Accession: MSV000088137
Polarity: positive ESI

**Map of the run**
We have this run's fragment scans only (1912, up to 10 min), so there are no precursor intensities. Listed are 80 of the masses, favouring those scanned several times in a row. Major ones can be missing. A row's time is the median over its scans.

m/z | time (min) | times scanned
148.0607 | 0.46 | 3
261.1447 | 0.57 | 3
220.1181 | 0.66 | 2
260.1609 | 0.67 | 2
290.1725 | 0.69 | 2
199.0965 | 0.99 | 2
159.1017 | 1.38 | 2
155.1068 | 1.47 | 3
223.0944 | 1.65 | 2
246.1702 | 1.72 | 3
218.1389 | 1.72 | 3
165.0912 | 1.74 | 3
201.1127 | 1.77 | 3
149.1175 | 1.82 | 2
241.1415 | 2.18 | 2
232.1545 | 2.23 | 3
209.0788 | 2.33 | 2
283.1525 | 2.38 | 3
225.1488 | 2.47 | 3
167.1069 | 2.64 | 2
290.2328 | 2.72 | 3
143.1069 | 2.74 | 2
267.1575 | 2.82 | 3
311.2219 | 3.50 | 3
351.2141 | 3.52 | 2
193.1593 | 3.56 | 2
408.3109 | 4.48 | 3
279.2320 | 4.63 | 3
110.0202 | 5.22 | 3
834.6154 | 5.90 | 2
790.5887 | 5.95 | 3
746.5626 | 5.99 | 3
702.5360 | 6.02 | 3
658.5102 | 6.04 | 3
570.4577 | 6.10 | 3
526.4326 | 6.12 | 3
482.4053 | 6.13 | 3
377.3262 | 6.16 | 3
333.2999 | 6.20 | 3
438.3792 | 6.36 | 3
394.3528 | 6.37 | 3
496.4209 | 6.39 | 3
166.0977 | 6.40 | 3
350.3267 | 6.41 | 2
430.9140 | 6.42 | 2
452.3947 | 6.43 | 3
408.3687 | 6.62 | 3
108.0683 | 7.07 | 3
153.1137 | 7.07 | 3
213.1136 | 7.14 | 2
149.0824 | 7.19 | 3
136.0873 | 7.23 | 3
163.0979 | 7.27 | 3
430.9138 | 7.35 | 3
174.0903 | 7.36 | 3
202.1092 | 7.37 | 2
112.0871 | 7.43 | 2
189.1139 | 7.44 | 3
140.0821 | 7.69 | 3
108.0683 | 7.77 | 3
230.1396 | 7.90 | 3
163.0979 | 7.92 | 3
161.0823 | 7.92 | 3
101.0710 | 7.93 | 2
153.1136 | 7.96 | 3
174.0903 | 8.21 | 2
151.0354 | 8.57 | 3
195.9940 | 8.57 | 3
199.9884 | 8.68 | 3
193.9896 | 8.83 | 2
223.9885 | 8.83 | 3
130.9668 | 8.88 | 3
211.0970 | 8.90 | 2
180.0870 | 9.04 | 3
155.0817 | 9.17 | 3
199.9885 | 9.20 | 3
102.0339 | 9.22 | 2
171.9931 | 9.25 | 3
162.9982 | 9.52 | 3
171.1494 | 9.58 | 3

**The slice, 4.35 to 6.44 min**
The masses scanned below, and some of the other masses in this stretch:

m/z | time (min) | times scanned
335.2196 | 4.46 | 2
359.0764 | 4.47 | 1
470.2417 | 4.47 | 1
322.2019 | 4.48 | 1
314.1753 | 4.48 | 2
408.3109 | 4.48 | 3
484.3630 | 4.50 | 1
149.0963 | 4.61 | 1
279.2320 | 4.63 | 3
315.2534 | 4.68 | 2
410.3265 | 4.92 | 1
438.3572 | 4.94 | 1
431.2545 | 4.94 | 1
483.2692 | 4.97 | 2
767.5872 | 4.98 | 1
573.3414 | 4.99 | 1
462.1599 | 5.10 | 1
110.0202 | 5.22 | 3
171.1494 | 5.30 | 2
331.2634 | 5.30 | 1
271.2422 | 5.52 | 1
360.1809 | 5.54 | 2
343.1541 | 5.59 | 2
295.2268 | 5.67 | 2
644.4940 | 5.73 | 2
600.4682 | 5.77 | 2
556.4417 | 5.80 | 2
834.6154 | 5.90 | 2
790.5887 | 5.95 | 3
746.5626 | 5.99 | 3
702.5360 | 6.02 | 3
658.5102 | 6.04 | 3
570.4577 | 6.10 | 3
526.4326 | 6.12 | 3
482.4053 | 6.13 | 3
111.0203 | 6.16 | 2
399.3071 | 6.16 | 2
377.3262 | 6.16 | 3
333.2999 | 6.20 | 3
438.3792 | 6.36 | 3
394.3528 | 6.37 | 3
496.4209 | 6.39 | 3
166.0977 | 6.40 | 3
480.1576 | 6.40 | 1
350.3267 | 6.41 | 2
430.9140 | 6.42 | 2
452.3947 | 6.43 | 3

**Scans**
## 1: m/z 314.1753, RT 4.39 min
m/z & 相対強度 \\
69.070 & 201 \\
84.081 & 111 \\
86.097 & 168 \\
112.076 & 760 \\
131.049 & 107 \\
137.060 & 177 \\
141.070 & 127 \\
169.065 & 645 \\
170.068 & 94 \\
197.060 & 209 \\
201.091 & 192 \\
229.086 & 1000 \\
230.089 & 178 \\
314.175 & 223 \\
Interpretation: Ion formula C19H24NO3+; adduct and structure open.
Annotated peaks: m/z 314.175 C19H24NO3+ precursor; m/z 229.086 C14H13O3+; m/z 201.091 C13H13O2+; m/z 197.060 C13H9O2+; m/z 169.065 C12H9O+; m/z 141.070 C11H9+; m/z 137.060 C8H9O2+; m/z 131.049 C9H7O+; m/z 112.076 C6H10NO+; m/z 86.097 C5H12N+; m/z 84.081 C5H10N+; m/z 69.070 C5H9+

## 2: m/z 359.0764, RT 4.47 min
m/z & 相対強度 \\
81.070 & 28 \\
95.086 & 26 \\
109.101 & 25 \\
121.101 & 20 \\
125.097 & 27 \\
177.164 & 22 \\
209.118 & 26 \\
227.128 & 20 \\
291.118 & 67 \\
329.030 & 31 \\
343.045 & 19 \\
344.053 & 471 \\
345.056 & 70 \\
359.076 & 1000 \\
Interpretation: C18H15O8+; most likely C18H14O8 as [M+H]+. No structure assigned.
Annotated peaks: m/z 359.076 C18H15O8+ precursor; m/z 344.053 C17H12O8+•; m/z 343.045 C17H11O8+; m/z 329.030 C16H9O8+; m/z 81.070 C6H9+

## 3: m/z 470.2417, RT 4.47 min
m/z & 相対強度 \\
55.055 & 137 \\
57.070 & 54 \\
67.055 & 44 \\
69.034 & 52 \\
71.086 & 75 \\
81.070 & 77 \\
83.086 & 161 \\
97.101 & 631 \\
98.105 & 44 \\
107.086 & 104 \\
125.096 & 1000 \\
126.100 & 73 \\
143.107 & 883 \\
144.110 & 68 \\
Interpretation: C20H40NO9S+; most likely C20H36O9S as [M+NH4]+. No structure assigned. Class: Fatty Acyls.
Annotated peaks: m/z 143.107 C8H15O2+; m/z 125.096 C8H13O+; m/z 107.086 C8H11+; m/z 97.101 C7H13+; m/z 83.086 C6H11+; m/z 81.070 C6H9+; m/z 71.086 C5H11+; m/z 69.034 C4H5O+; m/z 67.055 C5H7+; m/z 57.070 C4H9+; m/z 55.055 C4H7+

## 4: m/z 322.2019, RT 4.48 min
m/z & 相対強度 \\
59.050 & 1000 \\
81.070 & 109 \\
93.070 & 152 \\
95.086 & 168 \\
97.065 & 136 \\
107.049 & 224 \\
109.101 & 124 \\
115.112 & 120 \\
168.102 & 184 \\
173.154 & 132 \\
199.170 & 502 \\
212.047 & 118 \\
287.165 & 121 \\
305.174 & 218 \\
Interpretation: C18H28NO4+; most likely C18H24O4 as [M+NH4]+. No structure assigned.
Chance of each structure for C18H24O4 [M+NH4]+: C=C1CCC(C2CC(=O)OC2=O)C(=O)CCC2C1CC2(C)C, p=0.05; Cc1cc2c(cc1O)C1(C)CC(O)C(O)C(C)(C)C1CC2=O, p=0.04; COc1cc2c(cc1O)C1(C)CCC(O)C(C)(C)C1CC2=O, p=0.03; other, p=0.88
Annotated peaks: m/z 305.174 C18H25O4+; m/z 287.165 C18H23O3+; m/z 199.170 C12H23O2+; m/z 173.154 C10H21O2+; m/z 168.102 C9H14NO2+; m/z 115.112 C7H15O+; m/z 109.101 C8H13+; m/z 107.049 C7H7O+; m/z 97.065 C6H9O+; m/z 95.086 C7H11+; m/z 93.070 C7H9+; m/z 81.070 C6H9+; m/z 59.050 C3H7O+

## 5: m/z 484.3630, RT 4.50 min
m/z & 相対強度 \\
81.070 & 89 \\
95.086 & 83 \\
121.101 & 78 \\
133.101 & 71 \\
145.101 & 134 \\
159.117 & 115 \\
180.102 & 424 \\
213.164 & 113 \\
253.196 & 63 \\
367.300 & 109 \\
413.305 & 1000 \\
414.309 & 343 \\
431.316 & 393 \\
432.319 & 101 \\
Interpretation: Ion formula C27H50NO6+; adduct and structure open. Class: Steroids and steroid derivatives.
Annotated peaks: m/z 431.316 C27H43O4+; m/z 413.305 C27H41O3+; m/z 367.300 C26H39O+; m/z 253.196 C19H25+; m/z 213.164 C16H21+; m/z 180.102 C10H14NO2+; m/z 159.117 C12H15+; m/z 145.101 C11H13+; m/z 133.101 C10H13+; m/z 121.101 C9H13+; m/z 95.086 C7H11+; m/z 81.070 C6H9+

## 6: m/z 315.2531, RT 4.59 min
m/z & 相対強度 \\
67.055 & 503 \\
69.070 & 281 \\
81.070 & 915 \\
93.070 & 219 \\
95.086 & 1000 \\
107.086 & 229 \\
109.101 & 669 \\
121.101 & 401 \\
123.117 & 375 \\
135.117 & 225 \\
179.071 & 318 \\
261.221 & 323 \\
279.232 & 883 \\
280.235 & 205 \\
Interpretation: C18H35O4+; most likely C18H34O4 as [M+H]+. No structure assigned.
Chance of each structure for C18H34O4 [M+H]+: 18-hydroxy-(9,10)-epoxy-octadecanoate, O=C(O)CCCCCCCC1OC1CCCCCCCCO, p=0.10; other, p=0.90
Annotated peaks: m/z 279.232 C18H31O2+; m/z 261.221 C18H29O+; m/z 135.117 C10H15+; m/z 123.117 C9H15+; m/z 121.101 C9H13+; m/z 109.101 C8H13+; m/z 107.086 C8H11+; m/z 95.086 C7H11+; m/z 93.070 C7H9+; m/z 81.070 C6H9+; m/z 69.070 C5H9+; m/z 67.055 C5H7+

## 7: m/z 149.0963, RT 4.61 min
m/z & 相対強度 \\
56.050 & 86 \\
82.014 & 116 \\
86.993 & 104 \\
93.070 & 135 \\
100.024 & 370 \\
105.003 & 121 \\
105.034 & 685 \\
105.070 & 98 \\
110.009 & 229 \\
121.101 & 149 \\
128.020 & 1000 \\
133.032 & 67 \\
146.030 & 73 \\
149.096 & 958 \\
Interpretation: Ion formula probably C10H13O+.

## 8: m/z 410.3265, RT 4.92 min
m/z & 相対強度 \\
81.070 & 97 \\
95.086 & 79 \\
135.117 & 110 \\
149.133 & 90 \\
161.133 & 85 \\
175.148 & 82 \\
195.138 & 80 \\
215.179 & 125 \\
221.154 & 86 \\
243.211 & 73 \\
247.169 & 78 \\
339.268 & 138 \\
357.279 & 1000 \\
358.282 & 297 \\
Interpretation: [M+NH4]+ of Deoxycholic acid (C24H40O4); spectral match. C1CC2C(CC(O)C3(C)C(C(C)CCC(=O)O)CCC23)C2(C)CCC(O)CC12 The isomer ChenoDeoxyCholic acid (CC(CCC(=O)O)C1CCC2C3C(O)CC4CC(O)CCC4(C)C3CCC12C) fits about as well. (Steroids and steroid derivatives).
Annotated peaks: m/z 357.279 C24H37O2+; m/z 339.268 C24H35O+; m/z 221.154 C14H21O2+; m/z 215.179 C16H23+; m/z 195.138 C12H19O2+; m/z 175.148 C13H19+; m/z 161.133 C12H17+; m/z 149.133 C11H17+; m/z 135.117 C10H15+; m/z 95.086 C7H11+; m/z 81.070 C6H9+

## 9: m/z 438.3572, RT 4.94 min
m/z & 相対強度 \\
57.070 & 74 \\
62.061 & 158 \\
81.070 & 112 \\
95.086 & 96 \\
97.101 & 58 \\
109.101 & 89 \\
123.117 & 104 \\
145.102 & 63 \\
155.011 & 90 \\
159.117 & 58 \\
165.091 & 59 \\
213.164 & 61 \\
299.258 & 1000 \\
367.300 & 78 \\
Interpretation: Ion formula probably C26H48NO4+. This scan alone may not settle the call.
Annotated peaks: m/z 367.300 C26H39O+; m/z 299.258 C18H35O3+; m/z 213.164 C16H21+; m/z 165.091 C10H13O2+; m/z 159.117 C12H15+; m/z 145.102 C11H13+; m/z 123.117 C9H15+; m/z 109.101 C8H13+; m/z 97.101 C7H13+; m/z 95.086 C7H11+; m/z 81.070 C6H9+; m/z 62.061 C2H8NO+; m/z 57.070 C4H9+

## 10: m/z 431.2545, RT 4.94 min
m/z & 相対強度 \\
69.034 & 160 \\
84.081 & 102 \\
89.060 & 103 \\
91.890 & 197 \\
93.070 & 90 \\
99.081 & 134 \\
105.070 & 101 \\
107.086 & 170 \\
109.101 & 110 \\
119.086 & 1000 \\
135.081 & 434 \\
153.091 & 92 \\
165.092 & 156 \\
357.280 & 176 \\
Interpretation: Appears at about the same time as scan 8, and the two masses fit one molecule, C24H40O4, as [M+NH4]+ there and [M+K]+ here. Going by this scan only: Tentative formulas, best first: C24H35N2O5+ 0.62. If C24H35N2O5+: assigned product ions: 165.092 C10H13O2+, 153.091 C9H13O2+, 135.081 C9H11O+, 119.086 C9H11+, 109.101 C8H13+, 107.086 C8H11+, 105.070 C8H9+, 99.081 C6H11O+, 93.070 C7H9+, 84.081 C5H10N+, 69.034 C4H5O+. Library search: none.

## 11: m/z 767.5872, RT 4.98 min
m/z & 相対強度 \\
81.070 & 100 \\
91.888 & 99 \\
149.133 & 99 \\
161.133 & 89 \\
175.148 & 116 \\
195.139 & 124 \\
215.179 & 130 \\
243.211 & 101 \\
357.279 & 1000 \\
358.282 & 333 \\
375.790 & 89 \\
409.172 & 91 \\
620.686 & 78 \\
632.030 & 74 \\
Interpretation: By mass alone: 161.133 C12H17+, 149.133 C11H17+, 81.070 C6H9+. Formula: undetermined. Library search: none.

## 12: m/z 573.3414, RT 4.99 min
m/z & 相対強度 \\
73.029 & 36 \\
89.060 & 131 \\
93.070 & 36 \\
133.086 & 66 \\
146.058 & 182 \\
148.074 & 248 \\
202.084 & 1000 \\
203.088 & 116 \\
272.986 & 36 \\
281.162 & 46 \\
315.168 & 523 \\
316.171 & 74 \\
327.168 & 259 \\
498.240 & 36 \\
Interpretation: By mass alone: 133.086 C6H13O3+, 89.060 C4H9O2+. Formula: undetermined. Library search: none.

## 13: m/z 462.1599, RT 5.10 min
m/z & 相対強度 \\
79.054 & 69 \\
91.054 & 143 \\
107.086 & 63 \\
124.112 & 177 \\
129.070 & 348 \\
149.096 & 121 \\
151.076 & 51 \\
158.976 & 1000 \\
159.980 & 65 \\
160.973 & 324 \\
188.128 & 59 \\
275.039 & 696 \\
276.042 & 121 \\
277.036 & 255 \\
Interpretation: Ion formula probably C25H30Cl2NO3+.
Annotated peaks: m/z 275.039 C16H13Cl2+; m/z 188.128 C9H18NO3+; m/z 158.976 C7H5Cl2+; m/z 151.076 C9H11O2+; m/z 149.096 C10H13O+; m/z 129.070 C10H9+; m/z 124.112 C8H14N+; m/z 107.086 C8H11+; m/z 91.054 C7H7+; m/z 79.054 C6H7+

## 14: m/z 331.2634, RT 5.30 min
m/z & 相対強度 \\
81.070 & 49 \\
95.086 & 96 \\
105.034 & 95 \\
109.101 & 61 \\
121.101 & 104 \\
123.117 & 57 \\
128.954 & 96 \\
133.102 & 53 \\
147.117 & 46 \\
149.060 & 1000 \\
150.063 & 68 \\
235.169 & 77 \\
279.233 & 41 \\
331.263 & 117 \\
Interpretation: C22H35O2+; most likely C22H34O2 as [M+H]+. No structure assigned.
Annotated peaks: m/z 331.263 C22H35O2+ precursor; m/z 279.233 C18H31O2+; m/z 235.169 C15H23O2+; m/z 149.060 C9H9O2+; m/z 147.117 C11H15+; m/z 133.102 C10H13+; m/z 123.117 C9H15+; m/z 121.101 C9H13+; m/z 109.101 C8H13+; m/z 105.034 C7H5O+; m/z 95.086 C7H11+; m/z 81.070 C6H9+

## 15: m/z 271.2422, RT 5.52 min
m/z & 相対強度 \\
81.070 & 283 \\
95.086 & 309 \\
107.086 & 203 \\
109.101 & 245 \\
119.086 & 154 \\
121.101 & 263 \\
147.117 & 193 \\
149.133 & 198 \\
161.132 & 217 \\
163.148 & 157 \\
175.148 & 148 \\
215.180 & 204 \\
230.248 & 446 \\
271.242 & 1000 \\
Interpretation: Ion formula C20H31+; adduct and structure open.
Annotated peaks: m/z 271.242 C20H31+ precursor; m/z 215.180 C16H23+; m/z 175.148 C13H19+; m/z 163.148 C12H19+; m/z 161.132 C12H17+; m/z 149.133 C11H17+; m/z 147.117 C11H15+; m/z 121.101 C9H13+; m/z 119.086 C9H11+; m/z 109.101 C8H13+; m/z 107.086 C8H11+; m/z 95.086 C7H11+; m/z 81.070 C6H9+

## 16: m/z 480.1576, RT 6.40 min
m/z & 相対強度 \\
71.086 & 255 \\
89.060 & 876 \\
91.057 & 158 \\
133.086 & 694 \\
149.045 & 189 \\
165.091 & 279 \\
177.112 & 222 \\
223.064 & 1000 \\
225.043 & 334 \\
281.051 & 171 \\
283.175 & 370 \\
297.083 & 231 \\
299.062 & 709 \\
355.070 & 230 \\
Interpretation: By mass alone: 149.045 C5H9O5+, 133.086 C6H13O3+, 89.060 C4H9O2+, 71.086 C5H11+. Formula: undetermined. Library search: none.

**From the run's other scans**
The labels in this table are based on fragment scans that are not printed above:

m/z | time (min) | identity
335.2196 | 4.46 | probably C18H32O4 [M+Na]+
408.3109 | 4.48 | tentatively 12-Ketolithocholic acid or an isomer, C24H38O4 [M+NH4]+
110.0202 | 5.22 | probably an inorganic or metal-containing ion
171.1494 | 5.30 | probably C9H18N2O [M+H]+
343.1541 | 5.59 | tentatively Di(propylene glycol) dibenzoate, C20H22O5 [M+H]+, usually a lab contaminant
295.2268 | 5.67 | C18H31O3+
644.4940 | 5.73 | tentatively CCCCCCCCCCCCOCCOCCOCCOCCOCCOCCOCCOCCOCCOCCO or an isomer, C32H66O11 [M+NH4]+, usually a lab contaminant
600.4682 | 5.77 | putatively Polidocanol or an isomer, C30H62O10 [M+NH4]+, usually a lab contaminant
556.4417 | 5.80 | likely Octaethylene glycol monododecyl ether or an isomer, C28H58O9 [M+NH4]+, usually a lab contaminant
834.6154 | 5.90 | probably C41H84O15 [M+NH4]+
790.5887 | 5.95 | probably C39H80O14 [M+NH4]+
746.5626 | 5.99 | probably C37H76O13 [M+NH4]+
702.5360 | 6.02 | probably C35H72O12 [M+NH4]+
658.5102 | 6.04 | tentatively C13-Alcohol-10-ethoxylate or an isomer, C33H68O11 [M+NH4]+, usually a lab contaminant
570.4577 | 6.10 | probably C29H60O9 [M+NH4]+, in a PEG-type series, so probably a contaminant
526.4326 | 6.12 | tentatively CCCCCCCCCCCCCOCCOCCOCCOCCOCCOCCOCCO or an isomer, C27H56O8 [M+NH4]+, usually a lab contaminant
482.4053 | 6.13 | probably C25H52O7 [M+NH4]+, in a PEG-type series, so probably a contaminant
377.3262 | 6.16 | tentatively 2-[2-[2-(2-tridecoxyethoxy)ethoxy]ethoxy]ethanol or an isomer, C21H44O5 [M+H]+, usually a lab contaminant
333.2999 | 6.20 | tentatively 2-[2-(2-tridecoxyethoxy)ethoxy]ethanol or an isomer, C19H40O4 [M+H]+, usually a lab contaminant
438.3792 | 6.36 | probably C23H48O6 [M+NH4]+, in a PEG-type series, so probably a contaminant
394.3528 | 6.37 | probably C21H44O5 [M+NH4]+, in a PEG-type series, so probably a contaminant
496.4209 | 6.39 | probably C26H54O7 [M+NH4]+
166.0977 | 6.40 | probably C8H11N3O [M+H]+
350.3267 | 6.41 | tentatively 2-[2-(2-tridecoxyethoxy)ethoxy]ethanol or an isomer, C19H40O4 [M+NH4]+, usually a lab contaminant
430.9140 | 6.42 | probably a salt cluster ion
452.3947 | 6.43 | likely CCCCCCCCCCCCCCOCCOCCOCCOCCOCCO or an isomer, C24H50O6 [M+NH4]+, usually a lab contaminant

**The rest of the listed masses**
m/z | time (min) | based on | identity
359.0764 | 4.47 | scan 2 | probably C18H14O8 [M+H]+
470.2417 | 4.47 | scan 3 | probably C20H36O9S [M+NH4]+
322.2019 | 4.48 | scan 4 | probably C18H24O4 [M+NH4]+
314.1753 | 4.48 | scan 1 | C19H24NO3+
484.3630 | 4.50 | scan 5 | C27H50NO6+
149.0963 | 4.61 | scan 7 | tentatively C10H13O+
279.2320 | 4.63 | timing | probably [M+H-2H2O]+ of the molecule that gives 315.2534 (C18H34O4)
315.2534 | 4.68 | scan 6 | probably C18H34O4 [M+H]+
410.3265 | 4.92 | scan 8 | putatively Deoxycholic acid or an isomer, C24H40O4 [M+NH4]+
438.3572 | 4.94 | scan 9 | tentatively C26H48NO4+
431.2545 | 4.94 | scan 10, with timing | probably [M+K]+ of the molecule that gives 410.3265 (putatively Deoxycholic acid or an isomer)
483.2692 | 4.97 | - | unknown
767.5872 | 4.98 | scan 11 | unknown
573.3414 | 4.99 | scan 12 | unknown
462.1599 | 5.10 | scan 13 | tentatively C25H30Cl2NO3+
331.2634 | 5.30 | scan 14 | probably C22H34O2 [M+H]+
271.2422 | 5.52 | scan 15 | C20H31+
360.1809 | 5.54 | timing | probably [M+NH4]+ of the molecule that gives 343.1541 (tentatively Di(propylene glycol) dibenzoate), usually a lab contaminant
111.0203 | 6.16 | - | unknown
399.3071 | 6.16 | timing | probably [M+Na]+ of the molecule that gives 377.3262 (C21H44O5), usually a lab contaminant
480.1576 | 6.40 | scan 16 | unknown

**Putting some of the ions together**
- At 4.68 min, 2 masses probably come from one molecule, C18H34O4: 315.2534 [M+H]+ and 279.2320 [M+H-2H2O]+.
- At 4.92 min, 2 masses probably come from one molecule, putatively Deoxycholic acid or an isomer (C24H40O4): 410.3265 [M+NH4]+ and 431.2545 [M+K]+.
- At 5.59 min, 2 masses probably come from one molecule, tentatively Di(propylene glycol) dibenzoate (C20H22O5), usually a lab contaminant: 343.1541 [M+H]+ and 360.1809 [M+NH4]+.
- At 6.16 min, 2 masses probably come from one molecule, tentatively 2-[2-[2-(2-tridecoxyethoxy)ethoxy]ethoxy]ethanol or an isomer (C21H44O5), usually a lab contaminant: 377.3262 [M+H]+ and 399.3071 [M+Na]+.